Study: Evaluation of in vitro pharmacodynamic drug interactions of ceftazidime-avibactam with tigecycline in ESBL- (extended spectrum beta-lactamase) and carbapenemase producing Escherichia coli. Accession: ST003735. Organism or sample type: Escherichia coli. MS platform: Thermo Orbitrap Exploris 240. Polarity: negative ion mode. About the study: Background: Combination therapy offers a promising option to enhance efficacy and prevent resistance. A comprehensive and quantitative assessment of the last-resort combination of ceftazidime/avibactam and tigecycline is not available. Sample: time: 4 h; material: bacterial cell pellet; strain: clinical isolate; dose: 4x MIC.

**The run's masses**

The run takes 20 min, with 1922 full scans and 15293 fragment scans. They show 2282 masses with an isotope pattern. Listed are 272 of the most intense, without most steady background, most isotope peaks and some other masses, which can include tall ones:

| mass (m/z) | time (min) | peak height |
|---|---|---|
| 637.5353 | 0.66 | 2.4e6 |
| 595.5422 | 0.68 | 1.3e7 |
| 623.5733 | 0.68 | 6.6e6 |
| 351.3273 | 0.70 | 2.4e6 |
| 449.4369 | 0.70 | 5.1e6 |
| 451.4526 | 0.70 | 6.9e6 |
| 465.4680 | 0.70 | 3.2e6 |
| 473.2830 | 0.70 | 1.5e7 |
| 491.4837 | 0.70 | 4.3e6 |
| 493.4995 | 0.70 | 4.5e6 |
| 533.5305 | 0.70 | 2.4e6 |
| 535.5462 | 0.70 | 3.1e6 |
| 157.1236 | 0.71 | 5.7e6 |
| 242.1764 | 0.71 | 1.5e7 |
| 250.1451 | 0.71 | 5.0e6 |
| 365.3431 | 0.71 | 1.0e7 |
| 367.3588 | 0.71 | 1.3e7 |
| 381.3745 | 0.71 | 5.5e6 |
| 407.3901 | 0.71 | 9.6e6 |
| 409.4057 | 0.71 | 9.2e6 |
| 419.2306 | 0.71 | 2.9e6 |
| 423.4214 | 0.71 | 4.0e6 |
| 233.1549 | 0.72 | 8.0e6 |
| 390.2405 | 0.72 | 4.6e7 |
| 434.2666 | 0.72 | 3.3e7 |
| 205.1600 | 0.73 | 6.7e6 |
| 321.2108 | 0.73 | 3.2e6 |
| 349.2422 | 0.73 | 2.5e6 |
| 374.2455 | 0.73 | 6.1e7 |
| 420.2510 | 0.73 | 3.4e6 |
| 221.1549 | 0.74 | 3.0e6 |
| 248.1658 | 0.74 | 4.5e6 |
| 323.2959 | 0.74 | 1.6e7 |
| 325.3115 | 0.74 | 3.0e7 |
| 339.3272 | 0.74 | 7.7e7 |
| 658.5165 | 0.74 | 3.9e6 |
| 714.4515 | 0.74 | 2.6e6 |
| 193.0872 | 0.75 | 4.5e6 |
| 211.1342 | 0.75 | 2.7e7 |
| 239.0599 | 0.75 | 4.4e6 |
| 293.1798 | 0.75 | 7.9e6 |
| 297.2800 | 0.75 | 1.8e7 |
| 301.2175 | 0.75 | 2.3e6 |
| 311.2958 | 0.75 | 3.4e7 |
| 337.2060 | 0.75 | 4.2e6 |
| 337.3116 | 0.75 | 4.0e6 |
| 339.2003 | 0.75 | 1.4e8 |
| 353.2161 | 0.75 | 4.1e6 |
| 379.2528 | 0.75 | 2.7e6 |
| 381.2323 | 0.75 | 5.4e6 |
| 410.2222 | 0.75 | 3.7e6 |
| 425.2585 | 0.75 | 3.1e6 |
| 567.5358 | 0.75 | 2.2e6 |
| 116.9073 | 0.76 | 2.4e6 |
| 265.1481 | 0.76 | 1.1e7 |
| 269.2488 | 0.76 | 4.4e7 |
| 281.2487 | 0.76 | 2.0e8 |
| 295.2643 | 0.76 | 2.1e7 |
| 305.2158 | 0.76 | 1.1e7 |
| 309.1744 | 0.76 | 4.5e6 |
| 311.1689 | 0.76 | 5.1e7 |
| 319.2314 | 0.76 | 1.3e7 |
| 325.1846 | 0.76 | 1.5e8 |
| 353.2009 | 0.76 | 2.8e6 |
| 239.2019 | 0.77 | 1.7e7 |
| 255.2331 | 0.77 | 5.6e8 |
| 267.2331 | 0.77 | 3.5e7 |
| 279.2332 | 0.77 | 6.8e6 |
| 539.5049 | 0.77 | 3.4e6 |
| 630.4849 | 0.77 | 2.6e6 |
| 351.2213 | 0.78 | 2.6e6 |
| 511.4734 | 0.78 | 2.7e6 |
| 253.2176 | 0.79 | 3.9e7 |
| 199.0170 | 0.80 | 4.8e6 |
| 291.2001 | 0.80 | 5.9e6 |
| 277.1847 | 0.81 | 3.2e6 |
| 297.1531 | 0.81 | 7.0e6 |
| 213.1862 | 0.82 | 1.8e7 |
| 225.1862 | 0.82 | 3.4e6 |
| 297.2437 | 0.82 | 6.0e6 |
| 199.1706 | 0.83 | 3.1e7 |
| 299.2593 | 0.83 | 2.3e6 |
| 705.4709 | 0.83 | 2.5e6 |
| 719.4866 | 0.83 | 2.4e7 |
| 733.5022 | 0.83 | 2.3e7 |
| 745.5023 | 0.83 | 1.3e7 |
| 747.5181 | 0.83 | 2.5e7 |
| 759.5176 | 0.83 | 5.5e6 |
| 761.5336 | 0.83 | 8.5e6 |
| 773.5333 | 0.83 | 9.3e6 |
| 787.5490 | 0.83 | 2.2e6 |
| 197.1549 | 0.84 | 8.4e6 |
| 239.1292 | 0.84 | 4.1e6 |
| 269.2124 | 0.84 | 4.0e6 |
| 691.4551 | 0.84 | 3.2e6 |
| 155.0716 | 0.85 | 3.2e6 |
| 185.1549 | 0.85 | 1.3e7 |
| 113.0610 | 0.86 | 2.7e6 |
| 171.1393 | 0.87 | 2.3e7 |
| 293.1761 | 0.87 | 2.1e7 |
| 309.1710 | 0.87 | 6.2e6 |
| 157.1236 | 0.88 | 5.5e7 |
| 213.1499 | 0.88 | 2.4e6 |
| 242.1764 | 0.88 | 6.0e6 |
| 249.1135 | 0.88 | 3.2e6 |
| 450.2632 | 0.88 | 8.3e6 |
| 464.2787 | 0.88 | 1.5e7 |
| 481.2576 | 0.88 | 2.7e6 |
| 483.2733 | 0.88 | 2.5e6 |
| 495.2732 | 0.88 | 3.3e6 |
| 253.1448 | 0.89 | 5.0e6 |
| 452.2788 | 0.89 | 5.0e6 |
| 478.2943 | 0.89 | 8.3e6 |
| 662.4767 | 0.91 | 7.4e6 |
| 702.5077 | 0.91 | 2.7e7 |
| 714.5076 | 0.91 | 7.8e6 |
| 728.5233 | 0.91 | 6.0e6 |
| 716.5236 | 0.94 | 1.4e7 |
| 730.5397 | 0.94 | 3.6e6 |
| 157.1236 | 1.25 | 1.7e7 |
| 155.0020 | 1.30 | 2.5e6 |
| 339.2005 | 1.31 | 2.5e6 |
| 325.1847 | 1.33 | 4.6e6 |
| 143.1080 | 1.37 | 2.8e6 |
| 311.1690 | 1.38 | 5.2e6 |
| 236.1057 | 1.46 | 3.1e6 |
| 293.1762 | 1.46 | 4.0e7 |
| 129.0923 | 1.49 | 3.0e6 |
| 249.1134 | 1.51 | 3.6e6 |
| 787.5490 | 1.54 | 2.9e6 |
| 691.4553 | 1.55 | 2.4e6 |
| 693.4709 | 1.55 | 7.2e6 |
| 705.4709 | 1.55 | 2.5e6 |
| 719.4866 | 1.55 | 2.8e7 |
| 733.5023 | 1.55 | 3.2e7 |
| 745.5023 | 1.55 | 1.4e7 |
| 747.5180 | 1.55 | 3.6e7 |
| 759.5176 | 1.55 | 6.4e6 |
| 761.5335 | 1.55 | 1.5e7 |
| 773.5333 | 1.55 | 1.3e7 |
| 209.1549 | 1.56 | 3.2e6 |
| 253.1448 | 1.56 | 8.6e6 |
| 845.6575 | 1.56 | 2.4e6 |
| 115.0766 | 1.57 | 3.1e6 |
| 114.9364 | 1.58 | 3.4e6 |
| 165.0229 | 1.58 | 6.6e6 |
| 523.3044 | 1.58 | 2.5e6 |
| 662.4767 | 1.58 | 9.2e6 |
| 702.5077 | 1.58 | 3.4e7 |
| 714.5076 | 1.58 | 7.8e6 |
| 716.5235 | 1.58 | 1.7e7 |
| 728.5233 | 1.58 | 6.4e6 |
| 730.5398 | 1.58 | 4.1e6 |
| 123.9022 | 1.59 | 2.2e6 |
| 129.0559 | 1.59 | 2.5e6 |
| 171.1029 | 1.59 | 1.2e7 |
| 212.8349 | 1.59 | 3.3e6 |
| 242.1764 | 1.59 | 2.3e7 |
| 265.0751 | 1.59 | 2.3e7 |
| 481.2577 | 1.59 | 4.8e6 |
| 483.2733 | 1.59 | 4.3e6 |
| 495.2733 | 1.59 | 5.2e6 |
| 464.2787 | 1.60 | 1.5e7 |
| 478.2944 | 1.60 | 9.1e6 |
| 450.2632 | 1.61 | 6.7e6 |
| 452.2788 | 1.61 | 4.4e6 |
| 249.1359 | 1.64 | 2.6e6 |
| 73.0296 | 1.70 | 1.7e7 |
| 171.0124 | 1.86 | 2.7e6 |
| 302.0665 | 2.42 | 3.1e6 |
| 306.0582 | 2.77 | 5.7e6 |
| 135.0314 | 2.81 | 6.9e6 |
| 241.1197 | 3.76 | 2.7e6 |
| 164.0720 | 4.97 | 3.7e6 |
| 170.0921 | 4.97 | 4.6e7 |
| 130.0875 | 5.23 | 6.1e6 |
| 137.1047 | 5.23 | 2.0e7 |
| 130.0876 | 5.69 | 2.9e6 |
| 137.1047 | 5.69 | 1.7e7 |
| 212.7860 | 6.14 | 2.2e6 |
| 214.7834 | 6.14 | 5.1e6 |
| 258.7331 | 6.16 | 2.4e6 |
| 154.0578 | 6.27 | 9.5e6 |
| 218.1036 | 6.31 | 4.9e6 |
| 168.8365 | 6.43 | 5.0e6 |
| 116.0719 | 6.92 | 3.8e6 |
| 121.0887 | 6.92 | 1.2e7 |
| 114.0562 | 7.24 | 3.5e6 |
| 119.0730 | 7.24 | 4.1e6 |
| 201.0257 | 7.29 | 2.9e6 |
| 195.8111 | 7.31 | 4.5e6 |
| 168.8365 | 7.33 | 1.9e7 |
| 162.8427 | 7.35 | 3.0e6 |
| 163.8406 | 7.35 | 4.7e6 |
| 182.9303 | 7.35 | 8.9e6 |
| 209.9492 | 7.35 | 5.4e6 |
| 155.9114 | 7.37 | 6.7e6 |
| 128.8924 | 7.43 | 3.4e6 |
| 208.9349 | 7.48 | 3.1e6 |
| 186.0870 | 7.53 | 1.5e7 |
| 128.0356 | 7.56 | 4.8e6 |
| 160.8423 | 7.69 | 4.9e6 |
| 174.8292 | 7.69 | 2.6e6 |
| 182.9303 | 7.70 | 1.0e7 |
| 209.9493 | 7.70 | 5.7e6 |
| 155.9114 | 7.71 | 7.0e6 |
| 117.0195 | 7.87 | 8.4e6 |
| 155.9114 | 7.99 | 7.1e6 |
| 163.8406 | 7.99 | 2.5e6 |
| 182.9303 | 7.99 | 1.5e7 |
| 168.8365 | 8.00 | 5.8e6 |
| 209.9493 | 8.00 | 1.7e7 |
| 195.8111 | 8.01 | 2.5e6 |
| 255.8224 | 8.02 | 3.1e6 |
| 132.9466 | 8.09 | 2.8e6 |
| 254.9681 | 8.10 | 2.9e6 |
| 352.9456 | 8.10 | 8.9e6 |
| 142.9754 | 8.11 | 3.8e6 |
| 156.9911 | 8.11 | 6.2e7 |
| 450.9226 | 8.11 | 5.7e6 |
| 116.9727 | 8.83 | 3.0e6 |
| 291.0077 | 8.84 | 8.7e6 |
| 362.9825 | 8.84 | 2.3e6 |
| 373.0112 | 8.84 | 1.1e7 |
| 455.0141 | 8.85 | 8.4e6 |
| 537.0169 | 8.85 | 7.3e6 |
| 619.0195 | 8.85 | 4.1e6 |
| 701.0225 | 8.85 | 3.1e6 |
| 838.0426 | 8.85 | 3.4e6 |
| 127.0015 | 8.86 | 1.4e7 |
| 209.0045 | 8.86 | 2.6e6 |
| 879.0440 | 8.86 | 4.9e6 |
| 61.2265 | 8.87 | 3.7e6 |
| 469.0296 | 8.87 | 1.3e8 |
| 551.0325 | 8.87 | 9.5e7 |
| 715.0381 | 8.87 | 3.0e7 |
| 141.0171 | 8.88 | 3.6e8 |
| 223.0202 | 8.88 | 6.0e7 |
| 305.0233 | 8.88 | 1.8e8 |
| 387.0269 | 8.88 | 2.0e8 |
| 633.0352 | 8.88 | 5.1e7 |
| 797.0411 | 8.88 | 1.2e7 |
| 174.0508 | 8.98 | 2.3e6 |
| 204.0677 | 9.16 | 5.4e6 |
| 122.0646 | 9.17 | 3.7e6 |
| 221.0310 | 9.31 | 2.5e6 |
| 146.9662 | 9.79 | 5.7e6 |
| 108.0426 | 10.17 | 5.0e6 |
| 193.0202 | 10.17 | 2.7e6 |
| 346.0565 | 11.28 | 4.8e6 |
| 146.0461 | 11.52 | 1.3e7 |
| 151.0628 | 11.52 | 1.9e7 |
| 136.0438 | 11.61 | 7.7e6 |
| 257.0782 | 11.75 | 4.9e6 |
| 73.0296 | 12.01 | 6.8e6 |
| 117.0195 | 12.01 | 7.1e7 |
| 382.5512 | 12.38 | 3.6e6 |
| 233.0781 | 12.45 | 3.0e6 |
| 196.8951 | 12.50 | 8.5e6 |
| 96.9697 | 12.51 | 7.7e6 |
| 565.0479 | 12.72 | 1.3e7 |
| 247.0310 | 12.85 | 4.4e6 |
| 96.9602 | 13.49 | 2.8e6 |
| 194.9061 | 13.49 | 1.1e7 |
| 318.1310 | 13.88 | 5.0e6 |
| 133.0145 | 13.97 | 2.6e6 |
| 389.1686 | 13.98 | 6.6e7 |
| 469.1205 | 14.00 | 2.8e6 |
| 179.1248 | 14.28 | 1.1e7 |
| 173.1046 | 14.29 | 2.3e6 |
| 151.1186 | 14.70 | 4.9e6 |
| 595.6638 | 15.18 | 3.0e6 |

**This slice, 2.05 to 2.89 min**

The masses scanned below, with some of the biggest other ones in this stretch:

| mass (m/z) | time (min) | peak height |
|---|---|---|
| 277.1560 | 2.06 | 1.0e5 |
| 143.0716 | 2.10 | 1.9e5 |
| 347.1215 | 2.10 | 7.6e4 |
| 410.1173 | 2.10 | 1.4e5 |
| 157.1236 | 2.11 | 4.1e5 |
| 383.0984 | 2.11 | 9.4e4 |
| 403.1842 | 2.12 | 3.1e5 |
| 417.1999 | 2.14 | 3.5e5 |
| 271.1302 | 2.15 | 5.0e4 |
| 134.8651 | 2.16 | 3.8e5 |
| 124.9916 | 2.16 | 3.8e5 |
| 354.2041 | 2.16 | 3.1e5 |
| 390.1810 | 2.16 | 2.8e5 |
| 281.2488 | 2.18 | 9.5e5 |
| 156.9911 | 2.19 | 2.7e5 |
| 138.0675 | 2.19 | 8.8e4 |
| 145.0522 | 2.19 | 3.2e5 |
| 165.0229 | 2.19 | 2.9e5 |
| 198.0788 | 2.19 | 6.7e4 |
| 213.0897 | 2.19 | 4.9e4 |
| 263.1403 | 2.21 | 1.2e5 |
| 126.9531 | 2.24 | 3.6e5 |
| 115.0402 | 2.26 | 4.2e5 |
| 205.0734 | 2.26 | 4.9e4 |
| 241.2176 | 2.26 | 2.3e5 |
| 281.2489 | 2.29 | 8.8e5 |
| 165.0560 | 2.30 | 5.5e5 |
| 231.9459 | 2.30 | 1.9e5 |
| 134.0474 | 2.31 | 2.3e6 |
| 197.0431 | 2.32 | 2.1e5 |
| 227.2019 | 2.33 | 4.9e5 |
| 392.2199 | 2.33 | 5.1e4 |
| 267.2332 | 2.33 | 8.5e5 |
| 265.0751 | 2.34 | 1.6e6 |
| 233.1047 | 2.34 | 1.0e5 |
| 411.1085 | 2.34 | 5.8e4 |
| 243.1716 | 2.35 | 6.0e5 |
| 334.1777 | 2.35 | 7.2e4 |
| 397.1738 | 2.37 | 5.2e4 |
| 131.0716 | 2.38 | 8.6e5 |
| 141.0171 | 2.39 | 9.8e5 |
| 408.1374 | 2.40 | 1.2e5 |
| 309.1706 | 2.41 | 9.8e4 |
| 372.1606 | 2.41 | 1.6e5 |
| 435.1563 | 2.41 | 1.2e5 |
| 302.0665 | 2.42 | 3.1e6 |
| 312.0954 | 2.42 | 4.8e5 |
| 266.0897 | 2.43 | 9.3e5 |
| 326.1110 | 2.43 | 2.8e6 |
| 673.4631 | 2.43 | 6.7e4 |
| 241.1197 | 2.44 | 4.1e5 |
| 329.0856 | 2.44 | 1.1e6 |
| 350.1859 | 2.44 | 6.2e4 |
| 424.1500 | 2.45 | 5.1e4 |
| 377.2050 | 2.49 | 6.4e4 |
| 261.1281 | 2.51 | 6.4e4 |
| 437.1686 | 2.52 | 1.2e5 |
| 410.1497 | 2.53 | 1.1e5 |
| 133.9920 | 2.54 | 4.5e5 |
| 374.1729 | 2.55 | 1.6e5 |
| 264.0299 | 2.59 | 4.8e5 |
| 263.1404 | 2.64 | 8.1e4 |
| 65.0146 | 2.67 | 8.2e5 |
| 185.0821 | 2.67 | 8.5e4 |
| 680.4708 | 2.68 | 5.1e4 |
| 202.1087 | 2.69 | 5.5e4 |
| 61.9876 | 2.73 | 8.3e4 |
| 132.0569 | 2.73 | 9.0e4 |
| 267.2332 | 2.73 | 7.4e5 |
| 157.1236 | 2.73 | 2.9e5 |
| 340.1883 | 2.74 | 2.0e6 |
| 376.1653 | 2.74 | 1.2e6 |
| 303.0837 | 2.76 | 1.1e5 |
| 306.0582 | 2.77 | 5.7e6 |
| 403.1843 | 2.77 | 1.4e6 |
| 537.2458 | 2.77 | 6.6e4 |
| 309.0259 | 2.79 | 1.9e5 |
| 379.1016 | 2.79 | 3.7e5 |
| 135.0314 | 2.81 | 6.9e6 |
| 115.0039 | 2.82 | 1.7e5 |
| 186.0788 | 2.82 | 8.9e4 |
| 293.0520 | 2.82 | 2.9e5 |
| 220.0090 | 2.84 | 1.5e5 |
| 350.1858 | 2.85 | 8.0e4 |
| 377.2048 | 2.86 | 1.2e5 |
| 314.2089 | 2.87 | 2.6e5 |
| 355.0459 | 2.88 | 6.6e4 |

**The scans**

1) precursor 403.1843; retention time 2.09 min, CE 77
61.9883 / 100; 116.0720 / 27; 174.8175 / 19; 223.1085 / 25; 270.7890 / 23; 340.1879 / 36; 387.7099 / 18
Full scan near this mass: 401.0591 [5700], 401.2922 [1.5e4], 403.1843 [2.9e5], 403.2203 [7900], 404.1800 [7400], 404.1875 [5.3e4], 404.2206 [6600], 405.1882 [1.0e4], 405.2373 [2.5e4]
Formula candidates: C16H27N4O8-, score 0.32. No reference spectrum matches.

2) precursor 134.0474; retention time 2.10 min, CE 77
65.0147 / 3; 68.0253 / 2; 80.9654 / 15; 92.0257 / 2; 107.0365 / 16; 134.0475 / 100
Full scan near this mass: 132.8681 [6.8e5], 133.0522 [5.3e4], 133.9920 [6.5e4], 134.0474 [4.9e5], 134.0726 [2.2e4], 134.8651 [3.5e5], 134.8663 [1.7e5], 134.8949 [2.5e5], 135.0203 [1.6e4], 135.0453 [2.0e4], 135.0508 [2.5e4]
[M-H]- of C5H5N5; best candidate, uncertain: Adenine, Nc1nc[nH]c2ncnc1-2.
Ranked candidates for C5H5N5 [M-H]-: Adenine, Nc1nc[nH]c2ncnc1-2: 61%; 1H-Pyrazolo[3,4-d]pyrimidin-4-amine, Nc1ncnc2[nH]ncc12: 6%; not listed: 33%
Peak formulas, by exact mass: 65.0147 = C3HN2- (C2H3N3 lost); 92.0257 = C4H2N3- (CH2N2 lost); 107.0365 = C4H3N4- (HCN lost); 134.0475 = C5H4N5- (precursor)

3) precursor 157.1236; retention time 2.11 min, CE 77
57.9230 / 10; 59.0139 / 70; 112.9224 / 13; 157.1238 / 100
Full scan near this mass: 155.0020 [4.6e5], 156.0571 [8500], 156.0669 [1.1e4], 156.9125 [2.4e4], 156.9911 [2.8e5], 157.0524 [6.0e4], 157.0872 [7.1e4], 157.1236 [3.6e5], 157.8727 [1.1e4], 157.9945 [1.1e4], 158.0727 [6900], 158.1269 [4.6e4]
Ion C9H17O2-, likely [M-H]- of C9H18O2; structure open. The spectrum may be mixed.
Ranked candidates for C9H18O2 [M-H]-: Heptyl acetate, CCCCCCCOC(C)=O: 28%; not listed: 72%
Peak formulas, by exact mass: 59.0139 = C2H3O2- (C7H14 lost); 157.1238 = C9H17O2- (precursor)

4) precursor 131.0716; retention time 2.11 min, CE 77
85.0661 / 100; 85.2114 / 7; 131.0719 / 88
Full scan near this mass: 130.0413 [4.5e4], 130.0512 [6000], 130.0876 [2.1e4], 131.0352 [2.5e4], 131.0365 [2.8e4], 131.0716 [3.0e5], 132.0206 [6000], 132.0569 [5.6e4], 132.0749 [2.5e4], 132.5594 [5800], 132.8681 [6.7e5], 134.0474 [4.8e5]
The ion is C6H11O3-. A better scan would help confirm this.
Peak formulas, by exact mass: 85.0661 = C5H9O- (CH2O2 lost); 131.0719 = C6H11O3- (precursor)

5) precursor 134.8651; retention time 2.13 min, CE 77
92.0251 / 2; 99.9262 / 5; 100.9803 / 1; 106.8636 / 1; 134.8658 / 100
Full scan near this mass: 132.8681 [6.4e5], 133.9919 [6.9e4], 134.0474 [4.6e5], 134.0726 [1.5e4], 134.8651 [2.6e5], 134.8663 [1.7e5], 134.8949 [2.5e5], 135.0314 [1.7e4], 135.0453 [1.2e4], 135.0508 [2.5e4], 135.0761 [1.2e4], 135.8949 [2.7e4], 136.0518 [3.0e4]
Likely inorganic or metal-containing ion. The spectrum may be mixed.

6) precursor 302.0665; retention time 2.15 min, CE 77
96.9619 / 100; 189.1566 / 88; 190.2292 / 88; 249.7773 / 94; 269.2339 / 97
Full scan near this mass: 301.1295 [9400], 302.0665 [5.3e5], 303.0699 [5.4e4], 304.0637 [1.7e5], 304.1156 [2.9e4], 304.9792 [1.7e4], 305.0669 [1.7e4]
Tentative composition C10H13ClN5O4-. Much of the strong signal is not assigned to this ion.

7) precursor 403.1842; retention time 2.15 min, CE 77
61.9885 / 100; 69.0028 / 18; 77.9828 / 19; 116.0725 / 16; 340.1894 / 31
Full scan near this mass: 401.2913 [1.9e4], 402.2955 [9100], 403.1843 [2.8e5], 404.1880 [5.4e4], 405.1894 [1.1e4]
Formula candidates: C16H27N4O8-, score 0.17. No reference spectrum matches.

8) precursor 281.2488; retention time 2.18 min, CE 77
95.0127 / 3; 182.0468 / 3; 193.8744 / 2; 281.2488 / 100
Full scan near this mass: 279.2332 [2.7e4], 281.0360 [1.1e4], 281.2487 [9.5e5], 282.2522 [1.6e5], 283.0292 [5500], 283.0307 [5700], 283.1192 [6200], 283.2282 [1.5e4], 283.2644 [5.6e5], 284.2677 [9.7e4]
The ion is C18H33O2-. Possibly formed in the source.

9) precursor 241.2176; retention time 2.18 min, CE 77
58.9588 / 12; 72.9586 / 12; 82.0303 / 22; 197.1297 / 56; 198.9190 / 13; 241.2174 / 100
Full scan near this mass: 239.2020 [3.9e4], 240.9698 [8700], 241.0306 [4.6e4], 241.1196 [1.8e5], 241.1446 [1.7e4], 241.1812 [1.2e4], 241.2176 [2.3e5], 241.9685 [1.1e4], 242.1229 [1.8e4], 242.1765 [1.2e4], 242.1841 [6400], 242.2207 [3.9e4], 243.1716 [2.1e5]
The ion is C15H29O2-. The spectrum may be mixed.

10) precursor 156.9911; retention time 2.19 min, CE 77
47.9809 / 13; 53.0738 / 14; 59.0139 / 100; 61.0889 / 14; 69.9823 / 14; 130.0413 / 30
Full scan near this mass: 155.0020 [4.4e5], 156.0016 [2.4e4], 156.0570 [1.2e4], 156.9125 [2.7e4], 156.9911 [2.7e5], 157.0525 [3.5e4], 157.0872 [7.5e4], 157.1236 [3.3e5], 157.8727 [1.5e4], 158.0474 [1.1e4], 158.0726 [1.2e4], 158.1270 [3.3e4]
Mass differences fit H3PO4 to 59.0139. No confident formula. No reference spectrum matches. The spectrum may be mixed.

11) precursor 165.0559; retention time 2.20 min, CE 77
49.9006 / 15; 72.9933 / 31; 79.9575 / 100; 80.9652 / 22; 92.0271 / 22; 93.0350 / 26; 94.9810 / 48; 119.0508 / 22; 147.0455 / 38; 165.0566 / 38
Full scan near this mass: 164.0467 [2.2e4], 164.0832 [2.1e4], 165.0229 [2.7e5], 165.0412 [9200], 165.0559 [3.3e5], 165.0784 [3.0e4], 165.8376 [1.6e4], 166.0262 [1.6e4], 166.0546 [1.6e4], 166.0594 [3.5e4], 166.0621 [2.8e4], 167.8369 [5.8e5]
The ion is C9H9O3-. A better scan would help confirm this. The spectrum may be mixed.

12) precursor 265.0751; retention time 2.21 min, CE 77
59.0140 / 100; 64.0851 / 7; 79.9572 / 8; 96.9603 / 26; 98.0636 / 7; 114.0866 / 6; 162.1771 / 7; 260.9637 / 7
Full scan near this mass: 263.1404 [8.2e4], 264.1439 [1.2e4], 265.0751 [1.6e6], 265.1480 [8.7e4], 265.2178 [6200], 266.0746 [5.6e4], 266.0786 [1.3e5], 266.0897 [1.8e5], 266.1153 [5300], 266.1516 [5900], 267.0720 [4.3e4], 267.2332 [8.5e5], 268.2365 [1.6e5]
The ion is C10H17O6S-. A better scan would help confirm this.
Peak formulas, by exact mass: 59.0140 = C2H3O2-; 96.9603 = HO4S-

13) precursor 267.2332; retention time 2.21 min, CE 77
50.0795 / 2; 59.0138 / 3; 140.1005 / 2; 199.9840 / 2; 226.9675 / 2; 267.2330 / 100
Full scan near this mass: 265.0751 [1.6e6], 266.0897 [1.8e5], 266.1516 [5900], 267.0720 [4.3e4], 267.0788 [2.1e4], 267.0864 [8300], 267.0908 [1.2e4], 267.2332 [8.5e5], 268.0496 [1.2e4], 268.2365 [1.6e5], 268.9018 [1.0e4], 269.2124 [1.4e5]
Tentative composition C17H31O2-.

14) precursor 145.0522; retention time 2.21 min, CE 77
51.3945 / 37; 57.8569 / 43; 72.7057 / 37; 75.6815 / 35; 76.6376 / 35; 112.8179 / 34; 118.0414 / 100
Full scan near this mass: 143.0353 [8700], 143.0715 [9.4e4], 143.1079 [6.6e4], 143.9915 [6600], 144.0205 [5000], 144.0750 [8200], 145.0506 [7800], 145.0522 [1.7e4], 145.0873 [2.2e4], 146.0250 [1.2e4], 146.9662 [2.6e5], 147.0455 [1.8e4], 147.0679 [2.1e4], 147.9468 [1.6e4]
The ion is C7H5N4-. A better scan would help confirm this. Much of the strong signal is not assigned to this ion. The spectrum may be mixed.

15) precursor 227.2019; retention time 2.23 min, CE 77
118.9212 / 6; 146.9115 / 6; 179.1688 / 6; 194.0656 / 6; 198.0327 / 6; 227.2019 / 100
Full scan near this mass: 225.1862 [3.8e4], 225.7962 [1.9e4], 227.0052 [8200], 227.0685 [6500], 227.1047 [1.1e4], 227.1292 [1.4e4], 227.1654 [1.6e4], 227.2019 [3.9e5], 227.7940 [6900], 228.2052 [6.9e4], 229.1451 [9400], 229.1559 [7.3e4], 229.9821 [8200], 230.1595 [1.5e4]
Tentative composition C14H27O2-. Possibly formed in the source.

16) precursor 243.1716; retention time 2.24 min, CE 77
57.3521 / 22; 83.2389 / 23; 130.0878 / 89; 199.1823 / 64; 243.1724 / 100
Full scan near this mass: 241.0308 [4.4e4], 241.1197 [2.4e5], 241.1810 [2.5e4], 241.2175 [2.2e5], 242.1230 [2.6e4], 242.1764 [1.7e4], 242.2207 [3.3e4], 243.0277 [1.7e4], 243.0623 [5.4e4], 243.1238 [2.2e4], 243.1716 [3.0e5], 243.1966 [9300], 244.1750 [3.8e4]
Ion C12H23N2O3-, likely [M-H]- of C12H24N2O3; structure open.
Peak formulas, by exact mass: 130.0878 = C6H12NO2-; 199.1823 = C11H23N2O- (CO2 lost); 243.1724 = C12H23N2O3- (precursor)

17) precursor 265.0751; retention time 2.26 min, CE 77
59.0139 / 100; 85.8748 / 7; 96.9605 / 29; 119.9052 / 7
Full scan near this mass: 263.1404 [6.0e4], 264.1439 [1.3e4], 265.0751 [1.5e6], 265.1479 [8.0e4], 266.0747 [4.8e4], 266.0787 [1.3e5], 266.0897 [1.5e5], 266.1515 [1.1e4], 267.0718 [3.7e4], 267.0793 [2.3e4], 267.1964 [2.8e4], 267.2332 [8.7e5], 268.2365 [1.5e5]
Tentative composition C10H17O6S-.
Peak formulas, by exact mass: 59.0139 = C2H3O2-; 96.9605 = HO4S-

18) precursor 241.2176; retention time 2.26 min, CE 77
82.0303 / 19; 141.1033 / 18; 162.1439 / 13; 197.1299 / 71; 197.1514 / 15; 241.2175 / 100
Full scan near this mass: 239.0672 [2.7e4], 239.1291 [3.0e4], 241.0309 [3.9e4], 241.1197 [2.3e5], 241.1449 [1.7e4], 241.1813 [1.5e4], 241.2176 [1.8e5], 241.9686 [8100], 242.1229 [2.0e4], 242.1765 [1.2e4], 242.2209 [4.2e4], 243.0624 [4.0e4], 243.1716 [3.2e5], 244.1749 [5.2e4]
Tentative composition C15H29O2-. Much of the strong signal is not assigned to this ion. The spectrum may be mixed.

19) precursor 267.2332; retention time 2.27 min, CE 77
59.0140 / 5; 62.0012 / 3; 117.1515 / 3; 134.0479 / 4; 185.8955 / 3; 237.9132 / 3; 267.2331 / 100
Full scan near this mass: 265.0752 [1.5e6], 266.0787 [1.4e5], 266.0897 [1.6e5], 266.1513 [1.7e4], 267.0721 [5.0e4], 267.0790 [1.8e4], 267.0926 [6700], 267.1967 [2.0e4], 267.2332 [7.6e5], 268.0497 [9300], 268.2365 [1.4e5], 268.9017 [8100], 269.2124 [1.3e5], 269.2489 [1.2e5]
Tentative composition C17H31O2-.

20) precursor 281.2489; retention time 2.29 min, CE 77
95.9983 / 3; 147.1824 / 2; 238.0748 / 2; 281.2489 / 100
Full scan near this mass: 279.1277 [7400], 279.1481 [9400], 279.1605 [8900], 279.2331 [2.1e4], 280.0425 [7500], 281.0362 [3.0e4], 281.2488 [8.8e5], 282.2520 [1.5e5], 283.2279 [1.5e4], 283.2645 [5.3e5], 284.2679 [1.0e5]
The ion is C18H33O2-. Possibly formed in the source.

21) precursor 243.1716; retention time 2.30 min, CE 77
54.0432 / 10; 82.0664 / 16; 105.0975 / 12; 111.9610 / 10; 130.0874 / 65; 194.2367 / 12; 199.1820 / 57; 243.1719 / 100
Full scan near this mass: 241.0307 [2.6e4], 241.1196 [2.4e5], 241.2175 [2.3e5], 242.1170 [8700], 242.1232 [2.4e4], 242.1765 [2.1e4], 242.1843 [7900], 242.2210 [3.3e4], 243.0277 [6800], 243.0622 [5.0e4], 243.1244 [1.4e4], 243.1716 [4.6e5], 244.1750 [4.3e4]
Ion C12H23N2O3-, likely [M-H]- of C12H24N2O3; structure open. Likely class: Carboxylic acids and derivatives.
Peak formulas, by exact mass: 82.0664 = C5H8N-; 130.0874 = C6H12NO2-; 199.1820 = C11H23N2O- (CO2 lost); 243.1719 = C12H23N2O3- (precursor)

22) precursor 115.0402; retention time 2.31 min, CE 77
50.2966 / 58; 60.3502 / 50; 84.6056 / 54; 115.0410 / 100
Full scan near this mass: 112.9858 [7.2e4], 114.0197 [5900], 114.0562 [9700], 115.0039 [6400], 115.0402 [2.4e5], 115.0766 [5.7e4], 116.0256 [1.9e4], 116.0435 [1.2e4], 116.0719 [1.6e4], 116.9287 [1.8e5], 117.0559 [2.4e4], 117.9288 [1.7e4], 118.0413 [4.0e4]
The ion is C5H7O3-. A better scan would help confirm this.

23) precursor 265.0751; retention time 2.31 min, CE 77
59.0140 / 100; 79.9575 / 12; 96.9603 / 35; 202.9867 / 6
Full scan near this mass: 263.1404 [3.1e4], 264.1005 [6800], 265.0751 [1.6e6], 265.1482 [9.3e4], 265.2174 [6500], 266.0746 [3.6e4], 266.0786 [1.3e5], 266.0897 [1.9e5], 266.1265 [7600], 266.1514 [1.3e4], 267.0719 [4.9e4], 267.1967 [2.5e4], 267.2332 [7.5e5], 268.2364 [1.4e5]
Tentative composition C10H17O6S-. A better scan would help confirm this.
Peak formulas, by exact mass: 59.0140 = C2H3O2-; 96.9603 = HO4S-

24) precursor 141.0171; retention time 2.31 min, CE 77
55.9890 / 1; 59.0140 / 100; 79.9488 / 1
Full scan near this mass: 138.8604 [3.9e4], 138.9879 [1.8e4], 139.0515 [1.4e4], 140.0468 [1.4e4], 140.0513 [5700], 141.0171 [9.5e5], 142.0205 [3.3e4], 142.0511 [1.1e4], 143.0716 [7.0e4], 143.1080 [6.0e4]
Tentative composition C4H6NaO4-. Another ion of the same compound would help confirm this.
Peak formulas, by exact mass: 59.0140 = C2H3O2- (C2H3NaO2 lost)

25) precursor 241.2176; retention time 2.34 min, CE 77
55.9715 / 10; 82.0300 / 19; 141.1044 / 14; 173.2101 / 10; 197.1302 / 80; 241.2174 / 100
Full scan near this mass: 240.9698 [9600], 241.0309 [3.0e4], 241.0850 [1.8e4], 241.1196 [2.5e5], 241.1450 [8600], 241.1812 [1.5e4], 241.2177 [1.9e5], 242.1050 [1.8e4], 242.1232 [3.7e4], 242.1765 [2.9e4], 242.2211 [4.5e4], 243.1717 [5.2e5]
Tentative composition C15H29O2-. The spectrum may be mixed.

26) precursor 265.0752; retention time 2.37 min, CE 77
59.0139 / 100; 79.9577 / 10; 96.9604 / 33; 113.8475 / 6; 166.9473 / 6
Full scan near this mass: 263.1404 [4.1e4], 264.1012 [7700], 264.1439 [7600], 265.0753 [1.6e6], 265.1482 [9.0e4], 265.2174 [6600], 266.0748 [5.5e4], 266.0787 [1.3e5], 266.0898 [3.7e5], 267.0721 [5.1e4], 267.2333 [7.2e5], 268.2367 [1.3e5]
Tentative composition C10H17O6S-. A better scan would help confirm this.
Peak formulas, by exact mass: 59.0139 = C2H3O2-; 96.9604 = HO4S-

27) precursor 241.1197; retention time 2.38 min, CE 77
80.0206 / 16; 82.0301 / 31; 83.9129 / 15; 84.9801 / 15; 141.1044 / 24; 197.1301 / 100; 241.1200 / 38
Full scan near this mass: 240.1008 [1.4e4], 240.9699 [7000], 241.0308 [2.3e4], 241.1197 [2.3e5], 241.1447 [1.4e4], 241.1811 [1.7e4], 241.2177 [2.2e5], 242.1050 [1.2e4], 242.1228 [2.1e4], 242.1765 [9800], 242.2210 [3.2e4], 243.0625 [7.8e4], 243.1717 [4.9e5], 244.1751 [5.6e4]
Ion C11H17N2O4-, likely [M-H]- of C11H18N2O4; structure open. Likely class: Carboxylic acids and derivatives. A better scan would help confirm this. The spectrum may be mixed.
Ranked candidates for C11H18N2O4 [M-H]-: Pyroglutamylleucine, CC(C)CC(NC(=O)C1CCC(=O)N1)C(=O)O: 11%; PyroglutamylIsoleucine, CCC(C)C(NC(=O)C1CCC(=O)N1)C(=O)O: 4%; not listed: 85%
Peak formulas, by exact mass: 82.0301 = C4H4NO-; 141.1044 = C7H13N2O-; 197.1301 = C10H17N2O2- (CO2 lost); 241.1200 = C11H17N2O4- (precursor)

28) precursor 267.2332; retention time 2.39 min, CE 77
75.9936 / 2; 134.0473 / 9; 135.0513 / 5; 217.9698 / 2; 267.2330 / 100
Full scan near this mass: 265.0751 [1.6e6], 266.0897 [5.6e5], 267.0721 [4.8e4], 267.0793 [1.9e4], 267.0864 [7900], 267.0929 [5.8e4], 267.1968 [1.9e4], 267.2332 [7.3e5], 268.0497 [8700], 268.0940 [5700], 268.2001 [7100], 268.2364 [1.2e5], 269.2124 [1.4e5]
Tentative composition C17H31O2-.

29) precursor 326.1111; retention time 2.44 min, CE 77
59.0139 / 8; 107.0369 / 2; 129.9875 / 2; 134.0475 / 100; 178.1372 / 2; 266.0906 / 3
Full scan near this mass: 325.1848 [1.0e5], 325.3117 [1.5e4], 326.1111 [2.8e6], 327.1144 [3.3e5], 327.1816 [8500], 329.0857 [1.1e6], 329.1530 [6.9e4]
This mass peaks at the same time as that of scan 6, and the two masses fit one molecule, C10H13N5O4, as [M+Cl]- there and [M+CH3COO]- here. Likely Adenosine, Nc1ncnc2c1ncn2C1OC(CO)C(O)C1O (C10H13N5O4, [M+CH3COO]-).
Ranked candidates for C10H13N5O4 [M+CH3COO]-: Adenosine, Nc1ncnc2c1ncn2C1OC(CO)C(O)C1O: 72%; not listed: 28%
Peak formulas, by exact mass: 59.0139 = C2H3O2-; 134.0475 = C5H4N5- deprotonated adenine

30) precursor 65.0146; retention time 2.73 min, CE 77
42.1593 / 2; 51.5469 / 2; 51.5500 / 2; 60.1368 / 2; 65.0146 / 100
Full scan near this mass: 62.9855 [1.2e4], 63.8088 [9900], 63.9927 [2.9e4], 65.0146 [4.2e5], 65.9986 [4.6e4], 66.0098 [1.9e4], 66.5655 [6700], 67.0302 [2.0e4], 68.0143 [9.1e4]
The ion is C3HN2-. Possibly formed in the source.

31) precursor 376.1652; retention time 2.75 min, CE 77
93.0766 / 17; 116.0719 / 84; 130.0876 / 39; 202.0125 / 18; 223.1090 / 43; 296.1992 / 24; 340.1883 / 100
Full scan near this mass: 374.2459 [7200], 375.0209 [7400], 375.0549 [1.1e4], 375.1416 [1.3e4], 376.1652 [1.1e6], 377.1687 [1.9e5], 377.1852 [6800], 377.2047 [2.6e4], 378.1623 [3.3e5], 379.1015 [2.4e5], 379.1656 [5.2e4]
Tentative composition C16H27ClN3O5-.
Ranked candidates for C16H27N3O5 [M+Cl]-: CCC(C)C(NC(=O)C1CCC(=O)N1)C(=O)NC(C(=O)O)C(C)C (in silico): 10%; CC(C)CC(NC(=O)C1CCC(=O)N1)C(=O)NC(C(=O)O)C(C)C (in silico): 3%; not listed: 87%
Peak formulas, by exact mass: 116.0719 = C5H10NO2-; 130.0876 = C6H12NO2-; 223.1090 = C11H15N2O3-; 296.1992 = C15H26N3O3- (CHClO2 lost); 340.1883 = C16H26N3O5- (HCl lost)

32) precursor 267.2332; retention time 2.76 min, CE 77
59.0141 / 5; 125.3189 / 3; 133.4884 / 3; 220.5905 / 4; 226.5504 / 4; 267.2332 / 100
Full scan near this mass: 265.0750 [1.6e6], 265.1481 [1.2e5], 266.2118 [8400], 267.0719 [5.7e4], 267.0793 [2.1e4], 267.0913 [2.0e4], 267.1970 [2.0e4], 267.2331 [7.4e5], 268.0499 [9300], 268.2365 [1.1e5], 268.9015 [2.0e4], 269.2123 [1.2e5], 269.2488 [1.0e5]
The ion is C17H31O2-. A better scan would help confirm this.

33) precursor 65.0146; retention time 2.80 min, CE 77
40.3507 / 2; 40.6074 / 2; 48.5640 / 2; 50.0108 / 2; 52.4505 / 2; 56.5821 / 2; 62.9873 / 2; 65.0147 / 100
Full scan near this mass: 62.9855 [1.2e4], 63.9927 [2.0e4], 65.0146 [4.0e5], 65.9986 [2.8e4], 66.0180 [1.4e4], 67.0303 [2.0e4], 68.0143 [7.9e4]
The ion is C3HN2-. A better scan would help confirm this.

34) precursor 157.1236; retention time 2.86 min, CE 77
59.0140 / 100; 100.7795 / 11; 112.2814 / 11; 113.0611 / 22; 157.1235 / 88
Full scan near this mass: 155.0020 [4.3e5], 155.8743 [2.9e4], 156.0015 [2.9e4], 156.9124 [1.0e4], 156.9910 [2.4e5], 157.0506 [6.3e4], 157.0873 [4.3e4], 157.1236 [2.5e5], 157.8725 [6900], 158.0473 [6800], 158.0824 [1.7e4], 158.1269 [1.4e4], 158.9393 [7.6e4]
Ion C9H17O2-, likely [M-H]- of C9H18O2; structure open. The spectrum may be mixed.
Peak formulas, by exact mass: 59.0140 = C2H3O2- (C7H14 lost); 113.0611 = C6H9O2- (C3H8 lost); 157.1235 = C9H17O2- (precursor)

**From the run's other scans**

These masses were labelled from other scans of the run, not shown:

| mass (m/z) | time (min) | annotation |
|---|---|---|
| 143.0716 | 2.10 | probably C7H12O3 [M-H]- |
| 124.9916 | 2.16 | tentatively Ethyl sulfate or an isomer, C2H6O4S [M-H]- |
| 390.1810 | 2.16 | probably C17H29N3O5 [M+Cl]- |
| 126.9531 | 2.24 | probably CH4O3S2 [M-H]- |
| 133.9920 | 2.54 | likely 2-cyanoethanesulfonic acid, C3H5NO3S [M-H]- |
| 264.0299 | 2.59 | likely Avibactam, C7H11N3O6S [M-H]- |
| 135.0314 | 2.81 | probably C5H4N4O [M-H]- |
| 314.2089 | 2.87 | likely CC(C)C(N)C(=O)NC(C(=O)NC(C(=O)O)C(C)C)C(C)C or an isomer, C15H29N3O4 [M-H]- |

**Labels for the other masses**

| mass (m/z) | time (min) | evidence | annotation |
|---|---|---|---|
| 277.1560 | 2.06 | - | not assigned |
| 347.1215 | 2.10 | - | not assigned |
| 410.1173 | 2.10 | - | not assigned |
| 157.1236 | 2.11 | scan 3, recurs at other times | probably C9H18O2 [M-H]- (the spectrum may be mixed) (perhaps background, or a peak's tail) |
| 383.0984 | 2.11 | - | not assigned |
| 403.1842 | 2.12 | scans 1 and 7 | not assigned |
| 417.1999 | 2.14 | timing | probably [M+NO3]- of the molecule that gives 390.1810 (C17H29N3O5) |
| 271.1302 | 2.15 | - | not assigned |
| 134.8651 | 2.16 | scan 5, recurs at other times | probably an inorganic or metal-containing ion (perhaps background, or a peak's tail) |
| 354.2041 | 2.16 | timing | probably [M-H]- of the molecule that gives 390.1810 (C17H29N3O5) |
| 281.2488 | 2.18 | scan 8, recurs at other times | probably C18H33O2- (perhaps background, or a peak's tail) |
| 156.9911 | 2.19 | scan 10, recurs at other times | not assigned (perhaps background, or a peak's tail) |
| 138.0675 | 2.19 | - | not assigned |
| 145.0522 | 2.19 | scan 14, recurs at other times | probably C7H5N4- (the spectrum may be mixed) (perhaps background, or a peak's tail) |
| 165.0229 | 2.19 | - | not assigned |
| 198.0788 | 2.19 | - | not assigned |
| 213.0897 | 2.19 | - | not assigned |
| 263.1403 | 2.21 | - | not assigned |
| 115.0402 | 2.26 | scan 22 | probably C5H7O3- |
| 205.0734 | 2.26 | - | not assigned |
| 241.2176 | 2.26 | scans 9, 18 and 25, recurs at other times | probably C15H29O2- (the spectrum may be mixed) (perhaps background, or a peak's tail) |
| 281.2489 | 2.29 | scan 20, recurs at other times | probably C18H33O2- (perhaps background, or a peak's tail) |
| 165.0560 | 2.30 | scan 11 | probably C9H9O3- (the spectrum may be mixed) |
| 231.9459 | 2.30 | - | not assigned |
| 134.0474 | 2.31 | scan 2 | tentatively Adenine, C5H5N5 [M-H]- |
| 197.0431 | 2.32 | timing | probably [M+NO3]- of the molecule that gives 134.0474 (tentatively Adenine) |
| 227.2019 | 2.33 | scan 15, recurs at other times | tentatively C14H27O2- (perhaps background, or a peak's tail) |
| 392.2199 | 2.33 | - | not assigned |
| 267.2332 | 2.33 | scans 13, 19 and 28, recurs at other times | tentatively C17H31O2- (perhaps background, or a peak's tail) |
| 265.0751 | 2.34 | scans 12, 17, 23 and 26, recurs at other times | probably C10H17O6S- (perhaps background, or a peak's tail) |
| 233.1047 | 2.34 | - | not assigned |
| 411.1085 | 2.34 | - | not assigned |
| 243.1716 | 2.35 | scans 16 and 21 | probably C12H24N2O3 [M-H]- |
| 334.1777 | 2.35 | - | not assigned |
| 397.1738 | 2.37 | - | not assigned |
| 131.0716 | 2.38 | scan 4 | probably C6H11O3- |
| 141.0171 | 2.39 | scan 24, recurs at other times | tentatively C4H6NaO4- (perhaps background, or a peak's tail) |
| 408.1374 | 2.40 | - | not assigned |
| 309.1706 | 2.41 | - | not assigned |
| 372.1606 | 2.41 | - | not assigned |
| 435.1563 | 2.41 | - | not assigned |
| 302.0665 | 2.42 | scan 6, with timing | probably [M+Cl]- of the molecule that gives 326.1110 (likely Adenosine) |
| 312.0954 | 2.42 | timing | probably [M+HCOO]- of the molecule that gives 326.1110 (likely Adenosine) |
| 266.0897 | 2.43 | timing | probably [M-H]- of the molecule that gives 326.1110 (likely Adenosine) |
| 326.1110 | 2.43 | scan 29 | likely Adenosine, C10H13N5O4 [M+CH3COO]- |
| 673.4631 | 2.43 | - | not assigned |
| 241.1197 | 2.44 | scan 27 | probably C11H18N2O4 [M-H]- (the spectrum may be mixed) |
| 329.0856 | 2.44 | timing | probably [M+NO3]- of the molecule that gives 326.1110 (likely Adenosine) |
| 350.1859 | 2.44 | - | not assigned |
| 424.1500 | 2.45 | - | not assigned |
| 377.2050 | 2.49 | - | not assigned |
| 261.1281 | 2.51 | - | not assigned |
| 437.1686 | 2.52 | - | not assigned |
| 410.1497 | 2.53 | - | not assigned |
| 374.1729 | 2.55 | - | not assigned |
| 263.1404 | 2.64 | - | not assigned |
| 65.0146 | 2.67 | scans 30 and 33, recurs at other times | probably C3HN2- (perhaps background, or a peak's tail) |
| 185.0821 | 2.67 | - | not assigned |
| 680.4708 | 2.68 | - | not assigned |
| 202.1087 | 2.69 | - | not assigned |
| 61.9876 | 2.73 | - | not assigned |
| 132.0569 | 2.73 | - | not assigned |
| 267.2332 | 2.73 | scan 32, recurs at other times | probably C17H31O2- (perhaps background, or a peak's tail) |
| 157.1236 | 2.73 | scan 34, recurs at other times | probably C9H18O2 [M-H]- (the spectrum may be mixed) (perhaps background, or a peak's tail) |
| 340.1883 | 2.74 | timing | probably [M-H]- of the molecule that gives 376.1653 (tentatively C16H27N3O5) |
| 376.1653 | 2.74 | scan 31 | tentatively C16H27ClN3O5-, which with 340.1883 and 403.1843 fits [M+Cl]- of C16H27N3O5 |
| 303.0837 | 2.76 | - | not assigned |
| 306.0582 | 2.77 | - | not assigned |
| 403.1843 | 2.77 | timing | probably [M+NO3]- of the molecule that gives 376.1653 (tentatively C16H27N3O5) |
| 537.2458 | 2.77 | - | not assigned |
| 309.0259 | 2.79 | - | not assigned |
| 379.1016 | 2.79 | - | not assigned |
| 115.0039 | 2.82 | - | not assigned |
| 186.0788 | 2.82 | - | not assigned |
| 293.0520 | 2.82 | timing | probably [2M+Na-2H]- of the molecule that gives 135.0314 (C5H4N4O) |
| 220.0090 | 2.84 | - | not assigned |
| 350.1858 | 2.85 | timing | probably [M+Cl]- of the molecule that gives 314.2089 (likely CC(C)C(N)C(=O)NC(C(=O)NC(C(=O)O)C(C)C)C(C)C or an isomer) |
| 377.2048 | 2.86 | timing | probably [M+NO3]- of the molecule that gives 314.2089 (likely CC(C)C(N)C(=O)NC(C(=O)NC(C(=O)O)C(C)C)C(C)C or an isomer) |
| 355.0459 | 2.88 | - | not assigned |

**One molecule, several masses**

- At 2.16 min, 3 masses probably come from one molecule, C17H29N3O5: 390.1810 [M+Cl]-, 354.2041 [M-H]- and 417.1999 [M+NO3]-.
- At 2.31 min, 2 masses probably come from one molecule, tentatively Adenine (C5H5N5): 134.0474 [M-H]- and 197.0431 [M+NO3]-.
- At 2.43 min, 5 masses probably come from one molecule, likely Adenosine (C10H13N5O4): 326.1110 [M+CH3COO]-, 266.0897 [M-H]-, 312.0954 [M+HCOO]-, 302.0665 [M+Cl]- and 329.0856 [M+NO3]-.
- At 2.74 min, 3 masses probably come from one molecule, C16H27N3O5: 376.1653 [M+Cl]-, 340.1883 [M-H]- and 403.1843 [M+NO3]-.
- At 2.81 min, 2 masses probably come from one molecule, C5H4N4O: 135.0314 [M-H]- and 293.0520 [2M+Na-2H]-.
- At 2.87 min, 3 masses probably come from one molecule, likely CC(C)C(N)C(=O)NC(C(=O)NC(C(=O)O)C(C)C)C(C)C or an isomer (C15H29N3O4): 314.2089 [M-H]-, 350.1858 [M+Cl]- and 377.2048 [M+NO3]-.